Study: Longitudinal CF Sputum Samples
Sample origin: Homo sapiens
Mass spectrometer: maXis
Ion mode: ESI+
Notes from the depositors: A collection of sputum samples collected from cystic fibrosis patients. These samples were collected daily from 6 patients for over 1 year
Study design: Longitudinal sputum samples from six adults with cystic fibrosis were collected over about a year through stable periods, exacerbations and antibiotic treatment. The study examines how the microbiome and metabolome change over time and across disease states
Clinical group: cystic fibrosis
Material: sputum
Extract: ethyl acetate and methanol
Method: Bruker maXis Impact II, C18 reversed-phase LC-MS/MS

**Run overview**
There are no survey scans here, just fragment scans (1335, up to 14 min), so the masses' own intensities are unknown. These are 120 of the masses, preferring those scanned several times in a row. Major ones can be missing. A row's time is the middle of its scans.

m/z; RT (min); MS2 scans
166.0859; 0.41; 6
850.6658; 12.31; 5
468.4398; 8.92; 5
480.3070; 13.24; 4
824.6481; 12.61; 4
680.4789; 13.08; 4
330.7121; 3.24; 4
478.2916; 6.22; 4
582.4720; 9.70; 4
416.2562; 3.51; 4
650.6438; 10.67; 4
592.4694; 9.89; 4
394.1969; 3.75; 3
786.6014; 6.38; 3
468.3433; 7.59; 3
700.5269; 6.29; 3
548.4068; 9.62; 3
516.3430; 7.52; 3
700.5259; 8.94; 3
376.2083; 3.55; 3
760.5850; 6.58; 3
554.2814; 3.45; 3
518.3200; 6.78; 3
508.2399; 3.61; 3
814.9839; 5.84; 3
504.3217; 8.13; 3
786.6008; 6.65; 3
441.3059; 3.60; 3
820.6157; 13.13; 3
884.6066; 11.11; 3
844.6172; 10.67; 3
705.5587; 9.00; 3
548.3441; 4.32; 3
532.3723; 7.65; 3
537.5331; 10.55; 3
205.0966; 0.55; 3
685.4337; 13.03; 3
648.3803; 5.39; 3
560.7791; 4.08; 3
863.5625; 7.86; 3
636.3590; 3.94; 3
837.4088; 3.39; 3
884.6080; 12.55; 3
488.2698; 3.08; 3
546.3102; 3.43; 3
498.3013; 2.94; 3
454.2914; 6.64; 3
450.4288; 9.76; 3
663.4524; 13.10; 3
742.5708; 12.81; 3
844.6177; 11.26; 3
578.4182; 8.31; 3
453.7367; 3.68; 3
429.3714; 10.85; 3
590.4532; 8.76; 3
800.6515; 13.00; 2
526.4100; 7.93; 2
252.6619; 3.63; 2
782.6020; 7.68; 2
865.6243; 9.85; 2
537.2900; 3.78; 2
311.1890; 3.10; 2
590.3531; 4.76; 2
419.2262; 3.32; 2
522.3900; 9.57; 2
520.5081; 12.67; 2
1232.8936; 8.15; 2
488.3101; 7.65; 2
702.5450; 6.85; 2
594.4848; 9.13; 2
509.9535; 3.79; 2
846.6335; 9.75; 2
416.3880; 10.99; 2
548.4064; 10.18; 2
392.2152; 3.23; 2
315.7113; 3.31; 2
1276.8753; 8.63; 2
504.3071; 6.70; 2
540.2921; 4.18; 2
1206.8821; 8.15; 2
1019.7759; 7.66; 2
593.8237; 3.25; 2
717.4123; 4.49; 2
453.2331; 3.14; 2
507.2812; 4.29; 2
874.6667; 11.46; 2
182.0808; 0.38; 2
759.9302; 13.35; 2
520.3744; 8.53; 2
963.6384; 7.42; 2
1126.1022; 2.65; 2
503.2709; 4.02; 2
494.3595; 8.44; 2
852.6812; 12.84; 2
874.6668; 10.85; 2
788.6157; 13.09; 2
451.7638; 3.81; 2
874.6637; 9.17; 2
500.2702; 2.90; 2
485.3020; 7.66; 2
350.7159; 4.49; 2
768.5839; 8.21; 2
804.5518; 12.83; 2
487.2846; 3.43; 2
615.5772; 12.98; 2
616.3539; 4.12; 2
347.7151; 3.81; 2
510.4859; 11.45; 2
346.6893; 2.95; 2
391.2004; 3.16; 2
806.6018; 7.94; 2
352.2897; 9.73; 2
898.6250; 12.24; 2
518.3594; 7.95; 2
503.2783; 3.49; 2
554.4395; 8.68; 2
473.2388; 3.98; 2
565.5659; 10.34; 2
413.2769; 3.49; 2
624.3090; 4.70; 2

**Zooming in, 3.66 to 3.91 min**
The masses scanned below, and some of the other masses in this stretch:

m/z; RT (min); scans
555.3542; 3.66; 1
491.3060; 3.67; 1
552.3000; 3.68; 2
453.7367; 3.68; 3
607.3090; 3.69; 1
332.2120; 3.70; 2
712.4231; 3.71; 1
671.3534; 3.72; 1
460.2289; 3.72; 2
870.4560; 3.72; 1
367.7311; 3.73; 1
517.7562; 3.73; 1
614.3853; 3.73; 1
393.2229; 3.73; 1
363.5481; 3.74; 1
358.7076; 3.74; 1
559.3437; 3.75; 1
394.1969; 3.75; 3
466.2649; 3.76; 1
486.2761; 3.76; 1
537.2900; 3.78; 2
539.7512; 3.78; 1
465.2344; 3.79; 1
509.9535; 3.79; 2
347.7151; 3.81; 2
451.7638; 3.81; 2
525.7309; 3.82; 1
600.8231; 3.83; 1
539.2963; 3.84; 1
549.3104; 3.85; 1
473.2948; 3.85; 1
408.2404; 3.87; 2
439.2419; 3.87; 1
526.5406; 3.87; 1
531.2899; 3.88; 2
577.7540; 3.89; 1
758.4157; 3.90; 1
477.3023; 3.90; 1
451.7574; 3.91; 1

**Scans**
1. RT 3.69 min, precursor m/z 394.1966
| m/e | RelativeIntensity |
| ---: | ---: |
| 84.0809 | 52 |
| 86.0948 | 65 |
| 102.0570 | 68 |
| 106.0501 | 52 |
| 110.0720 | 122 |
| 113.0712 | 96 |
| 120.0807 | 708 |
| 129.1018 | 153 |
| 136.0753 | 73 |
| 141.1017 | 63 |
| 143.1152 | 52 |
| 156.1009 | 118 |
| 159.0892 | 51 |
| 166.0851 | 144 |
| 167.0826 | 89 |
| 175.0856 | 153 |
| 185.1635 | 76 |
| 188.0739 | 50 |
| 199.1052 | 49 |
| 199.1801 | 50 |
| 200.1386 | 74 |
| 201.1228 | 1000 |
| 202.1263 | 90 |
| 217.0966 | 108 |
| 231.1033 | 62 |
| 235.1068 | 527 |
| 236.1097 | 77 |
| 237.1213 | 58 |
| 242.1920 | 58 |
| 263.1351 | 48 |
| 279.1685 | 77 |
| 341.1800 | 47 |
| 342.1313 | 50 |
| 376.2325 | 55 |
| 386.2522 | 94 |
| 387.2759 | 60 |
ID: C19H28N3O6+; most likely C19H27N3O6 as [M+H]+. No structure assigned.
Assigned peaks:
235.1068: C12H15N2O3+
217.0966: C12H13N2O2+
201.1228: C9H17N2O3+
200.1386: C9H18N3O2+
199.1801: C11H23N2O+
185.1635: C10H21N2O+
175.0856: C10H11N2O+
166.0851: C9H12NO2+
156.1009: C8H14NO2+
141.1017: C7H13N2O+
136.0753: C8H10NO+
129.1018: C6H13N2O+
120.0807: C8H10N+
113.0712: C5H9N2O+
106.0501: C3H8NO3+
84.0809: C5H10N+
Possible structures for C19H27N3O6 [M+H]+ (probability):
Asp-Phe-Leu, CC(C)CC(NC(=O)C(Cc1ccccc1)NC(=O)C(N)CC(=O)O)C(=O)O (0.15)
Leu-Asp-Phe, CC(C)CC(N)C(=O)NC(CC(=O)O)C(=O)NC(Cc1ccccc1)C(=O)O (0.11)
Asp-Leu-Phe, CC(C)CC(NC(=O)C(N)CC(=O)O)C(=O)NC(Cc1ccccc1)C(=O)O (0.08)
Asp-Ile-Phe, CCC(C)C(NC(=O)C(N)CC(=O)O)C(=O)NC(Cc1ccccc1)C(=O)O (0.06)
other (0.60)

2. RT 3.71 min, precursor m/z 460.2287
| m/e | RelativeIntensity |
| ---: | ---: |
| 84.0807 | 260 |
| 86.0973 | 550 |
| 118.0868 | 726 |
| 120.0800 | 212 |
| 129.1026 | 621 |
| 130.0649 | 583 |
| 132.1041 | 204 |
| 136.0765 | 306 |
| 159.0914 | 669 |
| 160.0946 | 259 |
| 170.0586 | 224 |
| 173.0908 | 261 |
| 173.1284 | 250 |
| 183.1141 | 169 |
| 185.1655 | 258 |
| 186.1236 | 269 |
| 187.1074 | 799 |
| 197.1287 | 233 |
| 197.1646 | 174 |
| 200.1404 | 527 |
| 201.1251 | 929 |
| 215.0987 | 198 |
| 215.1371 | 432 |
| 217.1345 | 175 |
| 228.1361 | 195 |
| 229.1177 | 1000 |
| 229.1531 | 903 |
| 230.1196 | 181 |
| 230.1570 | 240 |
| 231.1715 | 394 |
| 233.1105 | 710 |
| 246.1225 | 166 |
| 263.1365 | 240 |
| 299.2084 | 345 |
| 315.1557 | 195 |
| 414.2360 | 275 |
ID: Small ions: 173.1284 C8H17N2O2+, 159.0914 C10H11N2+, 130.0649 C9H8N+, 120.0800 C8H10N+, 84.0807 C5H10N+.

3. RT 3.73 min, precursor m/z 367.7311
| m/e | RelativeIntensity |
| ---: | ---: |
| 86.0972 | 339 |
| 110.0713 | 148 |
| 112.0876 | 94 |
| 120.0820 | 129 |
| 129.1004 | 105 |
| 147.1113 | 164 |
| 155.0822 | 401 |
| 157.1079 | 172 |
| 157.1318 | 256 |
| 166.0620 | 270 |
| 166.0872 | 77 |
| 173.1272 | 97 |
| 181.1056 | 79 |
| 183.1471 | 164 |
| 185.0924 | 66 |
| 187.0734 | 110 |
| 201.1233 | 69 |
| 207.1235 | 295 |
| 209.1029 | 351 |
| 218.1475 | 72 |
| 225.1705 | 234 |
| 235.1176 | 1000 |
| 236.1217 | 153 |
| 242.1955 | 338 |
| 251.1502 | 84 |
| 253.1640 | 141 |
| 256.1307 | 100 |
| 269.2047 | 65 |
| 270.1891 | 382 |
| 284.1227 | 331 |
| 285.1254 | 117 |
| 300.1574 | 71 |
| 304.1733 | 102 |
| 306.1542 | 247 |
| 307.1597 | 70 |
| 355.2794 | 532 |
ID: Small ions: 157.1079 C6H13N4O+, 110.0713 C5H8N3+.

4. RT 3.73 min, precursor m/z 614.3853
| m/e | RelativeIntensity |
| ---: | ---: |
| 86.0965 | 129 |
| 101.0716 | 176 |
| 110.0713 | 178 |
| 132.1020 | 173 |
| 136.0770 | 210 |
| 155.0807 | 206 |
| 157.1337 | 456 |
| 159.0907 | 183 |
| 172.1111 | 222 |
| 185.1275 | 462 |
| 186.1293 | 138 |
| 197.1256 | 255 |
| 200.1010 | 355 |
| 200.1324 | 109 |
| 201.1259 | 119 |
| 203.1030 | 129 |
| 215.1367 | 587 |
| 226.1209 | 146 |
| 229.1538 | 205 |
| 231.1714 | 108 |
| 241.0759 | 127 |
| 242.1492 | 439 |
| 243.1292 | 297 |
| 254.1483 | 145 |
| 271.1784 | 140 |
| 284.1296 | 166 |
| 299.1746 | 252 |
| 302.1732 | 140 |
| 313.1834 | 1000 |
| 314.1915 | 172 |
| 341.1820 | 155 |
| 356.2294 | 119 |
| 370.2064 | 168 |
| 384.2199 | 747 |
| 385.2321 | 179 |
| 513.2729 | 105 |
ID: Tentatively CCC(C)C(NC(=O)C(NC(=O)C(C)NC(=O)C(C)N)C(C)C)C(=O)NC(CCC(N)=O)C(=O)NC(CC(C)C)C(=O)O or a related isomer (C28H51N7O8, [M+H]+). Likely class: Carboxylic acids and derivatives.
Assigned peaks:
385.2321: C19H33N2O6+
384.2199: C12H30N7O7+
370.2064: C16H28N5O5+
341.1820: C15H25N4O5+
314.1915: C11H28N3O7+
302.1732: C16H22N4O2+•
299.1746: C18H23N2O2+
271.1784: C15H21N5+•
254.1483: C12H20N3O3+
243.1292: C6H19N4O6+
242.1492: C11H20N3O3+
241.0759: C17H9N2+
231.1714: C14H21N3+•
229.1538: C11H21N2O3+
226.1209: C13H14N4+•
201.1259: C12H15N3+•
200.1010: C6H12N6O2+•
197.1256: C8H15N5O+•
185.1275: C9H17N2O2+
172.1111: C12H14N+
159.0907: C10H11N2+
157.1337: C8H17N2O+
155.0807: C7H11N2O2+
132.1020: C6H14NO2+
110.0713: C5H8N3+
101.0716: C4H9N2O+
86.0965: C5H12N+

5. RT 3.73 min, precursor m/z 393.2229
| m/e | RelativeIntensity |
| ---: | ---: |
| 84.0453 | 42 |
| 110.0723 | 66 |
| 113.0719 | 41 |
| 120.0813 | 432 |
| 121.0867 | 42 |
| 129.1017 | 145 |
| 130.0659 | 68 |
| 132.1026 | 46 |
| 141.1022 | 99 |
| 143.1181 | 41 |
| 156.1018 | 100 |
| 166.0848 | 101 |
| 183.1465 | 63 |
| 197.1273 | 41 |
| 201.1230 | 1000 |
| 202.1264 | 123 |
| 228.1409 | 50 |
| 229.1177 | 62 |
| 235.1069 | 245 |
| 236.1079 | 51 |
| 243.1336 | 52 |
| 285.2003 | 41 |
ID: Small ions: 156.1018 C8H14NO2+, 141.1022 C7H13N2O+, 129.1017 C6H13N2O+.

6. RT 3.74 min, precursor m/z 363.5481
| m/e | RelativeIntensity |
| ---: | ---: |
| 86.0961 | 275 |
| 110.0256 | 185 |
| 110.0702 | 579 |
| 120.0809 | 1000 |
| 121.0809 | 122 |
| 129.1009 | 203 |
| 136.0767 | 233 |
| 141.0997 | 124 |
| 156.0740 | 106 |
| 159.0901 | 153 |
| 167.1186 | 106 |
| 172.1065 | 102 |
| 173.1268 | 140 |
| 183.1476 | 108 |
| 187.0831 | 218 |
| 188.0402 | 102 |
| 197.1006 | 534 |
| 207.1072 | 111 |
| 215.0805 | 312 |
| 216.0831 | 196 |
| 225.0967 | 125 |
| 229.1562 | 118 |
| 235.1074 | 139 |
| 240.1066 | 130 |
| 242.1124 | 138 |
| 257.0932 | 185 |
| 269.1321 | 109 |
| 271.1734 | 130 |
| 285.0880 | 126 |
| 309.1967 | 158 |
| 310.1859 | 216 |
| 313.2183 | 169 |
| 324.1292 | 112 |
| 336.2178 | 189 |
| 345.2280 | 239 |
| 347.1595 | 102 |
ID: Small ions: 120.0809 C8H10N+, 86.0961 C5H12N+.

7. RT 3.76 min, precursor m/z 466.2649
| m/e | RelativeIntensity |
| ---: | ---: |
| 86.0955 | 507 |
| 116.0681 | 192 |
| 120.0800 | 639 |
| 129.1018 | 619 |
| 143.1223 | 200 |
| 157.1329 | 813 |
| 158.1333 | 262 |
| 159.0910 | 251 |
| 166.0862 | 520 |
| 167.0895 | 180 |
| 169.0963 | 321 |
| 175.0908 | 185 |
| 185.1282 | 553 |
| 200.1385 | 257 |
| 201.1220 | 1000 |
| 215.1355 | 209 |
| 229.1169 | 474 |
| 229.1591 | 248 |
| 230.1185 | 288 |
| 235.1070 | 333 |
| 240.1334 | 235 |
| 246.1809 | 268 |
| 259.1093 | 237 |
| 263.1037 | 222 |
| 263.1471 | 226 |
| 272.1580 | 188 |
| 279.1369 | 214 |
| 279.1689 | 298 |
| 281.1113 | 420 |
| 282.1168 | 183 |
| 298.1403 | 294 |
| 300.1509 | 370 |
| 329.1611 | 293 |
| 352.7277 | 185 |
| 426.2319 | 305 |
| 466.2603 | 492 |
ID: Small ions: 169.0963 C8H13N2O2+, 166.0862 C9H12NO2+, 159.0910 C10H11N2+, 157.1329 C8H17N2O+, 129.1018 C6H13N2O+, 120.0800 C8H10N+.

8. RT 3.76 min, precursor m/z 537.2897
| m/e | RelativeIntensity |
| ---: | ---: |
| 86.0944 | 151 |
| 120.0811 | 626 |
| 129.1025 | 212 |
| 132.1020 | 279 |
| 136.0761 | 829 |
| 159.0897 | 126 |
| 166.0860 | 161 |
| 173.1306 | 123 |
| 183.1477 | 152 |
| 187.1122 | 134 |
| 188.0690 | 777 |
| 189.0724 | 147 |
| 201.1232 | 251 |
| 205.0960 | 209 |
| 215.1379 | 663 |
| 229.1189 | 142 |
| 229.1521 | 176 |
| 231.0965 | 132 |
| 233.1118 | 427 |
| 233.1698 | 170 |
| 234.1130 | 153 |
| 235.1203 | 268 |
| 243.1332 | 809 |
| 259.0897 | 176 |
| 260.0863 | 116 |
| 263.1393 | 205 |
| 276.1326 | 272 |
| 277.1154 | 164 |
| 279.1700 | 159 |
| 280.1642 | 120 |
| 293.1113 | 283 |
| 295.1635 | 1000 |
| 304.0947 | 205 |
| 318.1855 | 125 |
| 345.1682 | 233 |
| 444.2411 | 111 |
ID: C26H41N4O8+; most likely C26H40N4O8 as [M+H]+. No structure assigned. Likely class: Polypeptides.
Assigned peaks:
345.1682: C20H25O5+
295.1635: C15H23N2O4+
280.1642: C14H22N3O3+
279.1700: C15H23N2O3+
276.1326: C14H18N3O3+
260.0863: C9H14N3O6+
243.1332: C11H19N2O4+
235.1203: C13H17NO3+•
233.1118: C9H17N2O5+
231.0965: C9H15N2O5+
215.1379: C10H19N2O3+
205.0960: C11H13N2O2+
201.1232: C9H17N2O3+
188.0690: C9H8N4O+•
187.1122: C13H15O+
183.1477: C10H19N2O+
166.0860: C9H12NO2+
136.0761: C8H10NO+
132.1020: C6H14NO2+
129.1025: C6H13N2O+
120.0811: C8H10N+

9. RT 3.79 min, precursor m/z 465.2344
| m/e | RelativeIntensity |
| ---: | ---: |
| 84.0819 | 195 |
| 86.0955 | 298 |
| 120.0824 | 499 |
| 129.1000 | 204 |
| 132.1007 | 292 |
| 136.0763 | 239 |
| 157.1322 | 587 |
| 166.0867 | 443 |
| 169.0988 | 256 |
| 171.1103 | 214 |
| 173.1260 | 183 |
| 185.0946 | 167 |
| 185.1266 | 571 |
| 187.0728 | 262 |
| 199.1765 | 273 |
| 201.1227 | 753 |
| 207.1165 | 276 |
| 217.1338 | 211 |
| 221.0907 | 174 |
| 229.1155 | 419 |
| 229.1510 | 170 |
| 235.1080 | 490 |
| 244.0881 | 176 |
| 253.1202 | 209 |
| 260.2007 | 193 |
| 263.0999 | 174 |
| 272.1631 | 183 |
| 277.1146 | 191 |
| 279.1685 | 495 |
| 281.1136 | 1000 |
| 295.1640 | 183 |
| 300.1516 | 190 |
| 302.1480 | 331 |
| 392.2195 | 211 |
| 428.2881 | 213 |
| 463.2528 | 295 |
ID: Tentative composition C22H33N4O7+. A better scan would help confirm this.

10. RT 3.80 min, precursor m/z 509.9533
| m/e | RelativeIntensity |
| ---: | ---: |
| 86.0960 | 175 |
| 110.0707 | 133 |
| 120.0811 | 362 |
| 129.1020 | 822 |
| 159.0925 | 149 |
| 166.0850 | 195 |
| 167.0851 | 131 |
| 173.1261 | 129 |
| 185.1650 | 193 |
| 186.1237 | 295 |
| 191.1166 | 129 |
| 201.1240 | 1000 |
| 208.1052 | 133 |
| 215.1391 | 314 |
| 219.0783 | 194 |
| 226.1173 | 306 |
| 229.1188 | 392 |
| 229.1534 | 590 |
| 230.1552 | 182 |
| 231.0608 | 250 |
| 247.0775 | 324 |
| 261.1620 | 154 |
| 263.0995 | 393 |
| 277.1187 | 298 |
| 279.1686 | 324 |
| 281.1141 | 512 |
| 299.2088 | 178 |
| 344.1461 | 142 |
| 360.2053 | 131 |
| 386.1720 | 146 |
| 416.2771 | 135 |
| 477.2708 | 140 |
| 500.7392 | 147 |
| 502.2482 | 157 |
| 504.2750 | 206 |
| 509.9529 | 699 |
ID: Small ions: 129.1020 C6H13N2O+, 110.0707 C5H8N3+, 86.0960 C5H12N+.

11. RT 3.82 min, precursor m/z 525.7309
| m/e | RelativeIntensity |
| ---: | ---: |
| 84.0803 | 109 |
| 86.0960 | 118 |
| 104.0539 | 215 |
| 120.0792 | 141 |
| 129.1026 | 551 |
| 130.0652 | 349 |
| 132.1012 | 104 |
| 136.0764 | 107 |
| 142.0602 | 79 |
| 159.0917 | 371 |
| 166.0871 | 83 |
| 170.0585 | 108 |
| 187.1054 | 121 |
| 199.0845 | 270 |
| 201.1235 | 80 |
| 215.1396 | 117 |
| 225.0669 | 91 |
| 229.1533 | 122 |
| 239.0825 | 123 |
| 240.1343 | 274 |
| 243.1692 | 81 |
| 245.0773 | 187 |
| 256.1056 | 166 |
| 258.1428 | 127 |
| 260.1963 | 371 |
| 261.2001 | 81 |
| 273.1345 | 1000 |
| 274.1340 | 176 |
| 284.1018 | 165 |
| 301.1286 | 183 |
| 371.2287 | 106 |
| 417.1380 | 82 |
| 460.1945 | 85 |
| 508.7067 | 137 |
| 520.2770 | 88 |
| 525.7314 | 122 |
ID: Small ions: 159.0917 C10H11N2+, 142.0602 C5H8N3O2+, 132.1012 C6H14NO2+, 130.0652 C9H8N+, 86.0960 C5H12N+, 84.0803 C5H10N+.

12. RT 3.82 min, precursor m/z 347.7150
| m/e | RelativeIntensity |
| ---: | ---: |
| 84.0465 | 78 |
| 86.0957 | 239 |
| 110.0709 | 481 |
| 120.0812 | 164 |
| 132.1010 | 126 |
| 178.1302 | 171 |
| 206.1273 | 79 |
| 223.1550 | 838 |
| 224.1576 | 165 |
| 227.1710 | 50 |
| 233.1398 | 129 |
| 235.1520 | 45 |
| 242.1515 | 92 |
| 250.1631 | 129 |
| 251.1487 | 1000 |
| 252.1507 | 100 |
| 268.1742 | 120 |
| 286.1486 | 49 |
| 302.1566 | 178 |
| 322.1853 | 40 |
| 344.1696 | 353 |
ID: Small ions: 110.0709 C5H8N3+, 86.0957 C5H12N+.

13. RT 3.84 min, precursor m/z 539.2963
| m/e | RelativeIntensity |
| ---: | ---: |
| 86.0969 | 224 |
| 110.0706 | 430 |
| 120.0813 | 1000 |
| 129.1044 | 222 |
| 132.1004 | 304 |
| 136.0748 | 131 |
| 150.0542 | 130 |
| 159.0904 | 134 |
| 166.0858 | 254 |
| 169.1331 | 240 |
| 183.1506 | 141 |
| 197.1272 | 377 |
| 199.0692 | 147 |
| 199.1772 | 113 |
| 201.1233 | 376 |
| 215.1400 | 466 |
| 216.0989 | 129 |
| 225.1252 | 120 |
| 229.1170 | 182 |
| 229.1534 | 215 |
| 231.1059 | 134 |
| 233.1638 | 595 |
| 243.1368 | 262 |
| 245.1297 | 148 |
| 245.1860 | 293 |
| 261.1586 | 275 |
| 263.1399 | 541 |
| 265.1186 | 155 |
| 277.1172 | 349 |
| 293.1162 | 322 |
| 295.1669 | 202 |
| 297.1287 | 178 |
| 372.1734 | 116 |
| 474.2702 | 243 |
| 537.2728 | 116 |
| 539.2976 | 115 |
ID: Small ions: 169.1331 C9H17N2O+, 166.0858 C9H12NO2+, 110.0706 C5H8N3+.

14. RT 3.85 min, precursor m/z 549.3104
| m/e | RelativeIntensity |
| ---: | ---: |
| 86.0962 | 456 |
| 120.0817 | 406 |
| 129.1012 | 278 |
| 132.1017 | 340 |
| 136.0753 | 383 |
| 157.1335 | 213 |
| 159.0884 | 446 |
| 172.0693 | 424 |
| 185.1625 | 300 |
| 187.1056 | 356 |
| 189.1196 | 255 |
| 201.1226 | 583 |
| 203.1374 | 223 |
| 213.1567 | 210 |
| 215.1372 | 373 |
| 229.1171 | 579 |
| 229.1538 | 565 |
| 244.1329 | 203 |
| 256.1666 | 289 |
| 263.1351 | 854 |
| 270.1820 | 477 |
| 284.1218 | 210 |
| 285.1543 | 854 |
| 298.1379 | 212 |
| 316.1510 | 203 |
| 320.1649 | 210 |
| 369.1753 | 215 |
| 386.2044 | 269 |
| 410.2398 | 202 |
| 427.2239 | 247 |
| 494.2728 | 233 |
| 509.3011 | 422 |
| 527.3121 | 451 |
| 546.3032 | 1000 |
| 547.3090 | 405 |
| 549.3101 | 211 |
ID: Small ions: 157.1335 C8H17N2O+, 136.0753 C8H10NO+, 132.1017 C6H14NO2+, 86.0962 C5H12N+.

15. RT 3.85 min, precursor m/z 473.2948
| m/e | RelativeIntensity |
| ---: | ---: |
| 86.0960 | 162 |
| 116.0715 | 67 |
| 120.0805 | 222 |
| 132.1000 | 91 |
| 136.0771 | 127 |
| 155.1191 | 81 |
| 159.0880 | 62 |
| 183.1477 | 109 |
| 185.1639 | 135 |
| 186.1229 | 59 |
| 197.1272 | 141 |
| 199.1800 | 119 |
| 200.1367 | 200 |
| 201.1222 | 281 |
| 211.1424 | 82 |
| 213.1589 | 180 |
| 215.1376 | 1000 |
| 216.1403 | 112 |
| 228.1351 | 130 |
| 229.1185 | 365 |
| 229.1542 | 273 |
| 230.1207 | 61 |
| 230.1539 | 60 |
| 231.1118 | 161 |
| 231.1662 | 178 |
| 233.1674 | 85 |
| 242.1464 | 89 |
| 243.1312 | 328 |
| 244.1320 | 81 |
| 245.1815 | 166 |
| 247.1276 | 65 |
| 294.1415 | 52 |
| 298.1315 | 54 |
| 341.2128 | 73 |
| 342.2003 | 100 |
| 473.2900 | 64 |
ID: Tentative composition C22H41N4O7+. A better scan would help confirm this.
Assigned peaks:
342.2003: C16H28N3O5+
247.1276: C10H19N2O5+
231.1118: C13H15N2O2+
230.1539: C15H20NO+
229.1542: C11H21N2O3+
229.1185: C10H17N2O4+
215.1376: C10H19N2O3+
213.1589: C11H21N2O2+
201.1222: C9H17N2O3+
199.1800: C11H23N2O+
197.1272: C10H17N2O2+
186.1229: C8H16N3O2+
185.1639: C10H21N2O+
159.0880: C5H11N4O2+
120.0805: C8H10N+
86.0960: C5H12N+

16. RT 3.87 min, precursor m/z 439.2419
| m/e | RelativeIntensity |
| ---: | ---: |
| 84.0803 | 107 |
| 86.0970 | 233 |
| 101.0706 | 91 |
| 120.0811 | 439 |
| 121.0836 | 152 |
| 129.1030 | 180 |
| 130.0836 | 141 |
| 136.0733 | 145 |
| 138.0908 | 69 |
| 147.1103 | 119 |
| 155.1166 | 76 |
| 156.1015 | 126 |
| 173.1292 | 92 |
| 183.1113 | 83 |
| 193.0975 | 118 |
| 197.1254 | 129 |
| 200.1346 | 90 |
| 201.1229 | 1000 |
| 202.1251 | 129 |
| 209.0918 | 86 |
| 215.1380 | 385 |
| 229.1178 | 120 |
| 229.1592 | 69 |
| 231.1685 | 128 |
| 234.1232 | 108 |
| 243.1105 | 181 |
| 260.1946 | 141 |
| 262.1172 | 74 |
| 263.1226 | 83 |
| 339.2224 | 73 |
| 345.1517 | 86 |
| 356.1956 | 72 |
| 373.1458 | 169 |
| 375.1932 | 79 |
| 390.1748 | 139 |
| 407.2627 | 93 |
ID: Tentative composition C22H35N2O7+. A better scan would help confirm this.
Assigned peaks:
263.1226: C10H19N2O6+
229.1178: C10H17N2O4+
215.1380: C10H19N2O3+
209.0918: C10H13N2O3+
201.1229: C9H17N2O3+
193.0975: C10H13N2O2+
156.1015: C8H14NO2+
155.1166: C8H15N2O+
138.0908: C8H12NO+
120.0811: C8H10N+
101.0706: C4H9N2O+
86.0970: C5H12N+
84.0803: C5H10N+

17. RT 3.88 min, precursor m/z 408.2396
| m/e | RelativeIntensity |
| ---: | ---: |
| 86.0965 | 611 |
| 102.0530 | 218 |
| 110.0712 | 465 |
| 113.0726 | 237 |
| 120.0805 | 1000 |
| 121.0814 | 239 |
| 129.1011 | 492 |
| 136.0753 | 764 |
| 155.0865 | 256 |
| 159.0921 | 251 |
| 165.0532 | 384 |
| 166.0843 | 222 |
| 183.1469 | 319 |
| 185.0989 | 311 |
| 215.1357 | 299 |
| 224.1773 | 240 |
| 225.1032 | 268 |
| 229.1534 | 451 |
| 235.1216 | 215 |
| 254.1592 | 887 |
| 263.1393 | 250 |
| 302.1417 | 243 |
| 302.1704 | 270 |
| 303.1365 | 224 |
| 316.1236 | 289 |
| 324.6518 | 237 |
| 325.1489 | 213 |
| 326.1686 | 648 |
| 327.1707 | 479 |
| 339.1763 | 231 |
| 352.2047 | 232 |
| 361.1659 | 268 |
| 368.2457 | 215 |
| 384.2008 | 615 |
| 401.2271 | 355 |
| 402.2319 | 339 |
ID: Small ions: 136.0753 C8H10NO+, 120.0805 C8H10N+, 110.0712 C5H8N3+, 86.0965 C5H12N+.

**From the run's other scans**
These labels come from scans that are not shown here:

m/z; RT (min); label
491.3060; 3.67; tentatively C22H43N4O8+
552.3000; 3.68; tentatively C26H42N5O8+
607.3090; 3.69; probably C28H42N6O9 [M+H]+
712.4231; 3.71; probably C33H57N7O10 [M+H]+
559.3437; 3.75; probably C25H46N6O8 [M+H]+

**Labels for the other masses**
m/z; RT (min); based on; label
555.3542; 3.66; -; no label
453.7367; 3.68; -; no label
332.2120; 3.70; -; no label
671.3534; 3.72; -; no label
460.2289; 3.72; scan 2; no label
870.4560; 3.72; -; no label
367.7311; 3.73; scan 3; no label
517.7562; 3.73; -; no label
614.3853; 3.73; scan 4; tentatively CCC(C)C(NC(=O)C(NC(=O)C(C)NC(=O)C(C)N)C(C)C)C(=O)NC(CCC(N)=O)C(=O)NC(CC(C)C)C(=O)O or an isomer, C28H51N7O8 [M+H]+
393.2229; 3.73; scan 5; no label
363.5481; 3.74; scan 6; no label
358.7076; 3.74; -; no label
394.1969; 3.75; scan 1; probably C19H27N3O6 [M+H]+
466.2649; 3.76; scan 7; no label
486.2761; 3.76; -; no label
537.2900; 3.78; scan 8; probably C26H40N4O8 [M+H]+
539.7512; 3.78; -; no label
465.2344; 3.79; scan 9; tentatively C22H33N4O7+
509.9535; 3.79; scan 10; no label
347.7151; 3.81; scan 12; no label
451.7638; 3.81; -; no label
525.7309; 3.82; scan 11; no label
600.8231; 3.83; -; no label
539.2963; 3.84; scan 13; no label
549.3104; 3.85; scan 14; no label
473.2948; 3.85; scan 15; tentatively C22H41N4O7+
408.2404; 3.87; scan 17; no label
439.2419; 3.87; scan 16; tentatively C22H35N2O7+
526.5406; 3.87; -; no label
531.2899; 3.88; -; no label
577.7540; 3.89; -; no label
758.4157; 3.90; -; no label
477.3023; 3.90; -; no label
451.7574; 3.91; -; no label